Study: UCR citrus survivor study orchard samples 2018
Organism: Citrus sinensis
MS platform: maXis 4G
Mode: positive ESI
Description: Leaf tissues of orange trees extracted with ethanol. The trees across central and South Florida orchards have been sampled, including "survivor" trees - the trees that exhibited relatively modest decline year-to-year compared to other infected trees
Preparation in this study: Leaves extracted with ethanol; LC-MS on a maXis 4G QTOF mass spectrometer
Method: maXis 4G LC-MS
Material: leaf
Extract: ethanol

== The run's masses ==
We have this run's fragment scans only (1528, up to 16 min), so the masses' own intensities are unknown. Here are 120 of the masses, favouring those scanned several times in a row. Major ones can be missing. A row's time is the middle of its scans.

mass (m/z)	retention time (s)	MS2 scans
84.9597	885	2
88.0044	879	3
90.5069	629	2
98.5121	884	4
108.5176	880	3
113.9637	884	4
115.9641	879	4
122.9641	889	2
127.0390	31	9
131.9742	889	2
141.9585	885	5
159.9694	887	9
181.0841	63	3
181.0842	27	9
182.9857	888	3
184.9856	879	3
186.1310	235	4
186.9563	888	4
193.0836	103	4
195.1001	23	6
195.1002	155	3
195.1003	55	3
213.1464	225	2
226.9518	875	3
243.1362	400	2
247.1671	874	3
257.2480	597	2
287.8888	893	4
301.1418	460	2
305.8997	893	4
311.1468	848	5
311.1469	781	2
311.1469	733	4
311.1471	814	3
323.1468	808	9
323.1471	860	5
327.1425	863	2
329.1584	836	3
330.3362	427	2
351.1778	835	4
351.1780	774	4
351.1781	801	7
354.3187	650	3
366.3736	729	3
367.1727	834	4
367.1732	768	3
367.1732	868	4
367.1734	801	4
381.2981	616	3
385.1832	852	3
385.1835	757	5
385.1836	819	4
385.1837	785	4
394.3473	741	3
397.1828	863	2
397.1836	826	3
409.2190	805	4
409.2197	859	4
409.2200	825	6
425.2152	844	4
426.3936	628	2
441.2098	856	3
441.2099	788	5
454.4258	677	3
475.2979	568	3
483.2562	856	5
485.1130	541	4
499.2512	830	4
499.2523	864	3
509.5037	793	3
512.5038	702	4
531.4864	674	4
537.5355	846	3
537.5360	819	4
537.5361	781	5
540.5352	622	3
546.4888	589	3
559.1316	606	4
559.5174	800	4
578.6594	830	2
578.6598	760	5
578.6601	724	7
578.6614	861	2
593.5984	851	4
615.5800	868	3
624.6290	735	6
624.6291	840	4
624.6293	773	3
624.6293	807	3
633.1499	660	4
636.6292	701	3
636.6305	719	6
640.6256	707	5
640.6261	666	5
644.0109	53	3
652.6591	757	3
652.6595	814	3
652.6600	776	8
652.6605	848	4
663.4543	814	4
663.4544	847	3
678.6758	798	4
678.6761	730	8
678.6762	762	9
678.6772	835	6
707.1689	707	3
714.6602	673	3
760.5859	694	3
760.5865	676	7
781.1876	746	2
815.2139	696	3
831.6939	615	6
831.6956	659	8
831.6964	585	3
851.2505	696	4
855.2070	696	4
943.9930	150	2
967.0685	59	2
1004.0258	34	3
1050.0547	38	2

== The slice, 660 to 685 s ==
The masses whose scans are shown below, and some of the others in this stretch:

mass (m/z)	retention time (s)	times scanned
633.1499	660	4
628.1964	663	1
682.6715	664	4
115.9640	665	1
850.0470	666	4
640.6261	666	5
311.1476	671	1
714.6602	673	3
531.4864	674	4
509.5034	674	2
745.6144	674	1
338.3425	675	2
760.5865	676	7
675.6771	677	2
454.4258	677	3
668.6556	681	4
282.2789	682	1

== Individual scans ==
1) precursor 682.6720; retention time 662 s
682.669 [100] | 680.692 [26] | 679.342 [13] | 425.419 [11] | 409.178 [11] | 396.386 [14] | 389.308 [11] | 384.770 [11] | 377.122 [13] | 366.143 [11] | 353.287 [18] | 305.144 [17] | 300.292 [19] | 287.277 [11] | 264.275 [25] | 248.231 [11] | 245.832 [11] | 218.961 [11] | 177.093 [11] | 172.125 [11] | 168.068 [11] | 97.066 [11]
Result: Best ion formula, uncertain: C43H88NO4+. This scan alone may not settle the call. Some main peaks are unassigned, so the spectrum may be mixed.

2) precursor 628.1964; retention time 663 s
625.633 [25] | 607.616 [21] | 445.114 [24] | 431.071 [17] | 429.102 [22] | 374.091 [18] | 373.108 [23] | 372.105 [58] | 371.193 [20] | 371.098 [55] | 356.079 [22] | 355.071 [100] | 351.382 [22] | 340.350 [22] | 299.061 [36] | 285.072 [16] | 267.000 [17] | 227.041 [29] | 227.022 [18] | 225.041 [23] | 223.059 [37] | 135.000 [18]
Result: Reads as siloxane background ion. This scan alone may not settle the call.

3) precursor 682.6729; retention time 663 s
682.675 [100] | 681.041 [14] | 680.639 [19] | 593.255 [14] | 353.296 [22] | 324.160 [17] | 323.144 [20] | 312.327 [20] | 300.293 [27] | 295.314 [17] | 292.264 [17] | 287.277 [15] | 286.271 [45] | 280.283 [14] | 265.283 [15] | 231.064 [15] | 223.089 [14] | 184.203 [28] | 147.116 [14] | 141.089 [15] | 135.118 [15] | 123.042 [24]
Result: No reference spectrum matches. Formula: undetermined. Fragments with one fitting formula: 147.116 C11H15+.

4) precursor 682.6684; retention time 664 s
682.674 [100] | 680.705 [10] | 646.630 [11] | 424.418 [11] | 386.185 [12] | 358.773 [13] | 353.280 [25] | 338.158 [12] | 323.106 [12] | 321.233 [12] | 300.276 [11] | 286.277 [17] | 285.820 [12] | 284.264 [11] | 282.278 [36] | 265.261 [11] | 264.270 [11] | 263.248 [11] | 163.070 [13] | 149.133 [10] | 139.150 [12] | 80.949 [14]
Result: Best ion formula, uncertain: C43H88NO4+. This scan alone may not settle the call.

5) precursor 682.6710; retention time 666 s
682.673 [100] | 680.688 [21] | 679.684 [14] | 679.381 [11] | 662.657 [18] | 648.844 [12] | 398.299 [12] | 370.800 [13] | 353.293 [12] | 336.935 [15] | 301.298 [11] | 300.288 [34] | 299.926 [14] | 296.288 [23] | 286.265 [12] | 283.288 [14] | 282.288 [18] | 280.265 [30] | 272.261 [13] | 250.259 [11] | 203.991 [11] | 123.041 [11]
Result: Best ion formula, uncertain: C43H88NO4+.

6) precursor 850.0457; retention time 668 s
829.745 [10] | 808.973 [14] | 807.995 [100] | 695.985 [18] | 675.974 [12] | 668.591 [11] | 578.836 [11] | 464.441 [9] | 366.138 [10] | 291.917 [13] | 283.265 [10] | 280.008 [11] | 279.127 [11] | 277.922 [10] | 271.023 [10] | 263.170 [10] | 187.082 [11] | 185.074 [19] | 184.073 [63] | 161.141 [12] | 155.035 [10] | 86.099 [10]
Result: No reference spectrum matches. Formula: undetermined. Neutral losses: C3H6 to 807.995.

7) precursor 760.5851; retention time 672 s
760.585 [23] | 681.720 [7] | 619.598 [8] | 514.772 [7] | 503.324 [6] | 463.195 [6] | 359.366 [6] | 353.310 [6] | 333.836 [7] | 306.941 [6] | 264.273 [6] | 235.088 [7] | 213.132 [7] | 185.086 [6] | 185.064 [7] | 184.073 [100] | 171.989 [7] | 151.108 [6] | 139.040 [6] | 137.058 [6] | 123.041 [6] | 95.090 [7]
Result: Level 3: PC 34:1 | C42H82NO8P | [M+H]+.
Peaks:
  m/z 760.585 precursor
  m/z 359.366 C26H47+
  m/z 184.073 C5H15NO4P+

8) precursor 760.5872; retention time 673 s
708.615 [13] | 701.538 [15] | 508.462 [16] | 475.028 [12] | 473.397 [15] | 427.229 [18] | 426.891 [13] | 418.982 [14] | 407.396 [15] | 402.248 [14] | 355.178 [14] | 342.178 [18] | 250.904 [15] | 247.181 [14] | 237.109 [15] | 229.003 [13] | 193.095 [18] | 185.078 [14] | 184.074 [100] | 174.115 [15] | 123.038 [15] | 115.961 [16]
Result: phosphatidylcholine; PC 34:1; C42H82NO8P; [M+H]+. Sum composition; the individual chains are not resolved.

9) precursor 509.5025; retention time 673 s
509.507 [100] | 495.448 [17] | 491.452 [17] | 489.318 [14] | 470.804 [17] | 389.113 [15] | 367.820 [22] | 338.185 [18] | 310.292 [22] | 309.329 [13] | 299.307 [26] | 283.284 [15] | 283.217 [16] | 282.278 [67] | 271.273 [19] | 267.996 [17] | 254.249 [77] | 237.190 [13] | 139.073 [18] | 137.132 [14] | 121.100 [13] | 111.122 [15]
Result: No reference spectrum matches. Formula: undetermined. Fragments with one fitting formula: 137.132 C10H17+.

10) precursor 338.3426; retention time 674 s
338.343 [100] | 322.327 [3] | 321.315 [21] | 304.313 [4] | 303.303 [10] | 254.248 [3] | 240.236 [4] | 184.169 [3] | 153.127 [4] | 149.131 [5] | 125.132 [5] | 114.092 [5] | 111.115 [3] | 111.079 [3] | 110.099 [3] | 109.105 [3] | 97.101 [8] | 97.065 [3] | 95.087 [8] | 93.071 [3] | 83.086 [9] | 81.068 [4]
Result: Tentatively the lipid FA 22:1 amide (C22H43NO, [M+H]+).
Peaks:
  m/z 338.343 precursor
  m/z 321.315 C22H41O+ loss of NH3
  m/z 303.303 C22H39+ loss of H2O + NH3
  m/z 254.248 C16H32NO+ loss of C6H12
  m/z 184.169 C11H22NO+ loss of C11H22
  m/z 153.127 C10H17O+ loss of C12H27N
  m/z 125.132 C9H17+
  m/z 114.092 C6H12NO+
  m/z 97.101 C7H13+
  m/z 97.065 C6H9O+
  m/z 83.086 C6H11+

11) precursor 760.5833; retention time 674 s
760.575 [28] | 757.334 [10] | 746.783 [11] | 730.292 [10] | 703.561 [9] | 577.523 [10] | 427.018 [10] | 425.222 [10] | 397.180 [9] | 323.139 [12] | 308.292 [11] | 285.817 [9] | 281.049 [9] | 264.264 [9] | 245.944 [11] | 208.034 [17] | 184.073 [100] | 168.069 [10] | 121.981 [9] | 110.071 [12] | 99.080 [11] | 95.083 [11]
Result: [M+H]+ of PC 34:1, C42H82NO8P (rule-based lipid annotation). Only the total of carbons and double bonds is known.
Peaks:
  m/z 703.561 C40H80O7P+ loss of C2H3NO
  m/z 184.073 C5H15NO4P+
  m/z 99.080 C6H11O+

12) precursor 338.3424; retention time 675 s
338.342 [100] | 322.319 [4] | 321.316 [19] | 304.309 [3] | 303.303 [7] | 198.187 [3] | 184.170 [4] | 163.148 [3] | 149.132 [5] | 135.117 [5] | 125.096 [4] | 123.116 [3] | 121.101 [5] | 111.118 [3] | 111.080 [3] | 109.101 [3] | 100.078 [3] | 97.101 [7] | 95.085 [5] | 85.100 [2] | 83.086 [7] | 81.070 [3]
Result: Tentatively the lipid FA 22:1 amide (C22H43NO, [M+H]+).
Peaks:
  m/z 338.342 precursor
  m/z 321.316 C22H41O+ loss of NH3
  m/z 303.303 C22H39+ loss of H2O + NH3
  m/z 184.170 C11H22NO+ loss of C11H22
  m/z 163.148 C12H19+
  m/z 149.132 C11H17+
  m/z 135.117 C10H15+
  m/z 125.096 C8H13O+
  m/z 123.116 C9H15+
  m/z 121.101 C9H13+
  m/z 111.118 C8H15+
  m/z 111.080 C7H11O+
  m/z 109.101 C8H13+
  m/z 97.101 C7H13+
  m/z 95.085 C7H11+
  m/z 85.100 C6H13+
  m/z 83.086 C6H11+
  m/z 81.070 C6H9+

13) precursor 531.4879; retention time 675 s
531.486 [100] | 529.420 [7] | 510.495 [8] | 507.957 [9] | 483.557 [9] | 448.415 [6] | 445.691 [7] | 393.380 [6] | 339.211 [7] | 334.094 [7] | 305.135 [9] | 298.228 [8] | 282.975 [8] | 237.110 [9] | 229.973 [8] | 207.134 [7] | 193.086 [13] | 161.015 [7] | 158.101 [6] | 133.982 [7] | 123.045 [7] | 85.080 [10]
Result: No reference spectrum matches. Formula: undetermined. Fragments with one fitting formula: 123.045 C7H7O2+.

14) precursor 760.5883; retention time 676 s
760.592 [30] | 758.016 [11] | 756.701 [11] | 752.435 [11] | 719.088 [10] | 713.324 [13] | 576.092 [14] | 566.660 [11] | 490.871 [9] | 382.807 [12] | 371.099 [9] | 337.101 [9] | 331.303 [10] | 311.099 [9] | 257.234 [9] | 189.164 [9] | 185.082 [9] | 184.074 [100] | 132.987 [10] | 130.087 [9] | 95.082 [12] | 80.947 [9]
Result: [M+H]+ of PC 34:1, C42H82NO8P (rule-based lipid annotation).
Peaks:
  m/z 760.592 precursor
  m/z 189.164 C14H21+
  m/z 185.082 C9H13O4+
  m/z 184.074 C5H15NO4P+
  m/z 130.087 C6H12NO2+

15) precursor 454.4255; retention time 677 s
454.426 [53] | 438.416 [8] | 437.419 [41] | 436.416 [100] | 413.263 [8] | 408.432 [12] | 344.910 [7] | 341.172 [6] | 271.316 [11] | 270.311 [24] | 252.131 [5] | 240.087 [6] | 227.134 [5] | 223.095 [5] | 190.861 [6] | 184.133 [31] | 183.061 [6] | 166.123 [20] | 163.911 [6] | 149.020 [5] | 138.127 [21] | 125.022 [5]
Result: Composition C28H56NO3+; not identified further. This scan alone may not settle the call.
Peaks:
  m/z 454.426 precursor
  m/z 436.416 C28H54NO2+ loss of H2O
  m/z 184.133 C10H18NO2+
  m/z 166.123 C10H16NO+
  m/z 138.127 C9H16N+

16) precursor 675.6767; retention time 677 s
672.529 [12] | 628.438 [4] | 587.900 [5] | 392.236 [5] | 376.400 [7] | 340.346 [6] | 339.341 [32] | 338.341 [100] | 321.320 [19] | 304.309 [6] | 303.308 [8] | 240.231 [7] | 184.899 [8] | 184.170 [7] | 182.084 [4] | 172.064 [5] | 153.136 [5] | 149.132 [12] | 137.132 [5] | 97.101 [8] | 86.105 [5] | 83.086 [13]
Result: Best ion formula, uncertain: C44H87N2O2+.
Peaks:
  m/z 338.341 C22H44NO+
  m/z 240.231 C15H30NO+
  m/z 184.170 C11H22NO+
  m/z 149.132 C11H17+
  m/z 137.132 C10H17+
  m/z 97.101 C7H13+
  m/z 83.086 C6H11+

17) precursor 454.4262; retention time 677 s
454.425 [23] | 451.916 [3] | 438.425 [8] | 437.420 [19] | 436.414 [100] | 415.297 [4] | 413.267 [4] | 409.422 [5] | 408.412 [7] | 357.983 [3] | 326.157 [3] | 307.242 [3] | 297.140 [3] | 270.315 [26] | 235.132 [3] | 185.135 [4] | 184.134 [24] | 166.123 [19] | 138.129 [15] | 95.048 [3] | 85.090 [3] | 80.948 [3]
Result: Composition C28H56NO3+; not identified further. This scan alone may not settle the call.
Peaks:
  m/z 454.425 precursor
  m/z 436.414 C28H54NO2+ loss of H2O
  m/z 270.315 C18H40N+ loss of C10H16O3
  m/z 184.134 C10H18NO2+
  m/z 166.123 C10H16NO+
  m/z 138.129 C9H16N+

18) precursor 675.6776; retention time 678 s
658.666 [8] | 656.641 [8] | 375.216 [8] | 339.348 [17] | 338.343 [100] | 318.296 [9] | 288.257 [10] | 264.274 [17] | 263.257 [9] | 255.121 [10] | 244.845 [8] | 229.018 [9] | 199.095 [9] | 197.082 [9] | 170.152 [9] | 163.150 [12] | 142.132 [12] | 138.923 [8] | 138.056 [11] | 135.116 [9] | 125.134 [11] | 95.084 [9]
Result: Best ion formula, uncertain: C44H87N2O2+. This scan alone may not settle the call.
Peaks:
  m/z 338.343 C22H44NO+
  m/z 288.257 C19H32N2+•
  m/z 138.056 C7H8NO2+

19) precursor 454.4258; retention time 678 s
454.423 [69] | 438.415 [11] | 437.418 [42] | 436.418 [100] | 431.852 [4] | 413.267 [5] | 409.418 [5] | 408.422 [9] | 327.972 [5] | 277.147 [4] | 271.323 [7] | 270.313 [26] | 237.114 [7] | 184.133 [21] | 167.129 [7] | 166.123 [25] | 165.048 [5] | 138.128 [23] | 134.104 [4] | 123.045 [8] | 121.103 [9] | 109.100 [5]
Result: Composition C28H56NO3+; not identified further. This scan alone may not settle the call.

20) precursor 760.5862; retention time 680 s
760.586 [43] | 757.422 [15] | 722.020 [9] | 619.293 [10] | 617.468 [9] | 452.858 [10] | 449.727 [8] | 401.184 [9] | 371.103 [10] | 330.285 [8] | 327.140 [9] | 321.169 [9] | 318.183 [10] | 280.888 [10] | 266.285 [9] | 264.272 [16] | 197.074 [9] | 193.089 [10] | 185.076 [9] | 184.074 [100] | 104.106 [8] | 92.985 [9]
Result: phosphatidylcholine; PC 34:1; C42H82NO8P; [M+H]+.
Peaks:
  m/z 760.586 precursor
  m/z 321.169 C18H25O5+
  m/z 318.183 C15H29NO4P+
  m/z 266.285 C18H36N+
  m/z 184.074 C5H15NO4P+
  m/z 104.106 C5H14NO+

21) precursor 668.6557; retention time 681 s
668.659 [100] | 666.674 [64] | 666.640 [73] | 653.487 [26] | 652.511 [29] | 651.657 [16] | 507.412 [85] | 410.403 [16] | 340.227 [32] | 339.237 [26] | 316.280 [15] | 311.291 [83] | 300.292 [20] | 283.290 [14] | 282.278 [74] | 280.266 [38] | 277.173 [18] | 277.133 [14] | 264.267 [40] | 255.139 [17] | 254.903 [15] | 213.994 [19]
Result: Best ion formula, uncertain: C42H86NO4+.

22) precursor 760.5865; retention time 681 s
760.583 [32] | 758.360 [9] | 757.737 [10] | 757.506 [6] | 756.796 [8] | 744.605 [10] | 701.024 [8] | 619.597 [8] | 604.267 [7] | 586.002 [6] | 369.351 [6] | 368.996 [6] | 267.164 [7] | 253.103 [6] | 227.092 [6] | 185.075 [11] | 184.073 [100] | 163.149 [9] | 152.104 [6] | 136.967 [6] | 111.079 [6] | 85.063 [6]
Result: [M+H]+ of PC 34:1, C42H82NO8P (rule-based lipid annotation). Only the total of carbons and double bonds is known.
Peaks:
  m/z 760.583 precursor
  m/z 369.351 C27H45+
  m/z 227.092 C11H15O5+
  m/z 184.073 C5H15NO4P+

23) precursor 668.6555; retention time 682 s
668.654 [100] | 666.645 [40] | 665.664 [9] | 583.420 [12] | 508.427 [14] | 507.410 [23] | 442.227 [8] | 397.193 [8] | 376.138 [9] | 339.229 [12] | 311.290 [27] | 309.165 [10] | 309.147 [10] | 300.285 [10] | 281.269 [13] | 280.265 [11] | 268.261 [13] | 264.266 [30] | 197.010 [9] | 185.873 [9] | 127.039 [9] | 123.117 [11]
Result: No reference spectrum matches. Formula: undetermined. Fragments with one fitting formula: 123.117 C9H15+.

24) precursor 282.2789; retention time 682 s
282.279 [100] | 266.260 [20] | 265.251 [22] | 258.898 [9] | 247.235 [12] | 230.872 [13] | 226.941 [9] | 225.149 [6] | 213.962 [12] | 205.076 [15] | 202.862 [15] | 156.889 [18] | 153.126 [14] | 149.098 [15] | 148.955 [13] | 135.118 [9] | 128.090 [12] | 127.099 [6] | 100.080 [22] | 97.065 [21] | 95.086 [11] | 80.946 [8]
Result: Best ion formula, uncertain: C18H36NO+.

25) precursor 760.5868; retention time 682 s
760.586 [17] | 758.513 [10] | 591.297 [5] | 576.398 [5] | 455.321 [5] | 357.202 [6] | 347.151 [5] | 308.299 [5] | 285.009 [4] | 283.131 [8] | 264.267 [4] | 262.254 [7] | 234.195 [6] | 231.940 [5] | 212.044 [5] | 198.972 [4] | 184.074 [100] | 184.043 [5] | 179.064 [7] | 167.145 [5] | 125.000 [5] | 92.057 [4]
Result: [M+H]+ of PC 34:1, C42H82NO8P (rule-based lipid annotation).
Peaks:
  m/z 760.586 precursor
  m/z 357.202 C15H34O7P+
  m/z 262.254 C18H32N+
  m/z 184.074 C5H15NO4P+
  m/z 125.000 C2H6O4P+

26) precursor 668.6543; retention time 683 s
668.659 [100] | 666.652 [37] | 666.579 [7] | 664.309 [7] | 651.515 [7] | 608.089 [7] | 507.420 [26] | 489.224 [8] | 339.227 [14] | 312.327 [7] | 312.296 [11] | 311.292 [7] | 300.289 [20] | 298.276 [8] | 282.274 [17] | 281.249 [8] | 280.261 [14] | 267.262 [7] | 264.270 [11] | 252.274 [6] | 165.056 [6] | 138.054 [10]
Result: Best ion formula, uncertain: C42H86NO4+.

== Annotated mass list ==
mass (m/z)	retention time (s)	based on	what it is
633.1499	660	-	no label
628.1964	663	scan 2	probably a siloxane background ion
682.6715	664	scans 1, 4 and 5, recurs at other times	tentatively C43H88NO4+ (the spectrum may be mixed) (perhaps background, or a peak's tail)
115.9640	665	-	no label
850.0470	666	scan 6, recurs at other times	no label (perhaps background, or a peak's tail)
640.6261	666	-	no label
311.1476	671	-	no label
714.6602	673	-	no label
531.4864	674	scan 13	no label
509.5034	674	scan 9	no label
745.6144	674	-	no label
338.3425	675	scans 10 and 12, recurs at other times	tentatively FA 22:1 amide, C22H43NO [M+H]+, usually a lab contaminant (perhaps background, or a peak's tail)
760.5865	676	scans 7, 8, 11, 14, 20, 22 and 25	PC 34:1, C42H82NO8P [M+H]+
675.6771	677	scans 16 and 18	tentatively C44H87N2O2+
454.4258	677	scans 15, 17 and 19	probably C28H56NO3+
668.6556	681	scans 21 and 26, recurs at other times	tentatively C42H86NO4+ (perhaps background, or a peak's tail)
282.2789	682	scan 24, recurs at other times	tentatively C18H36NO+ (perhaps background, or a peak's tail)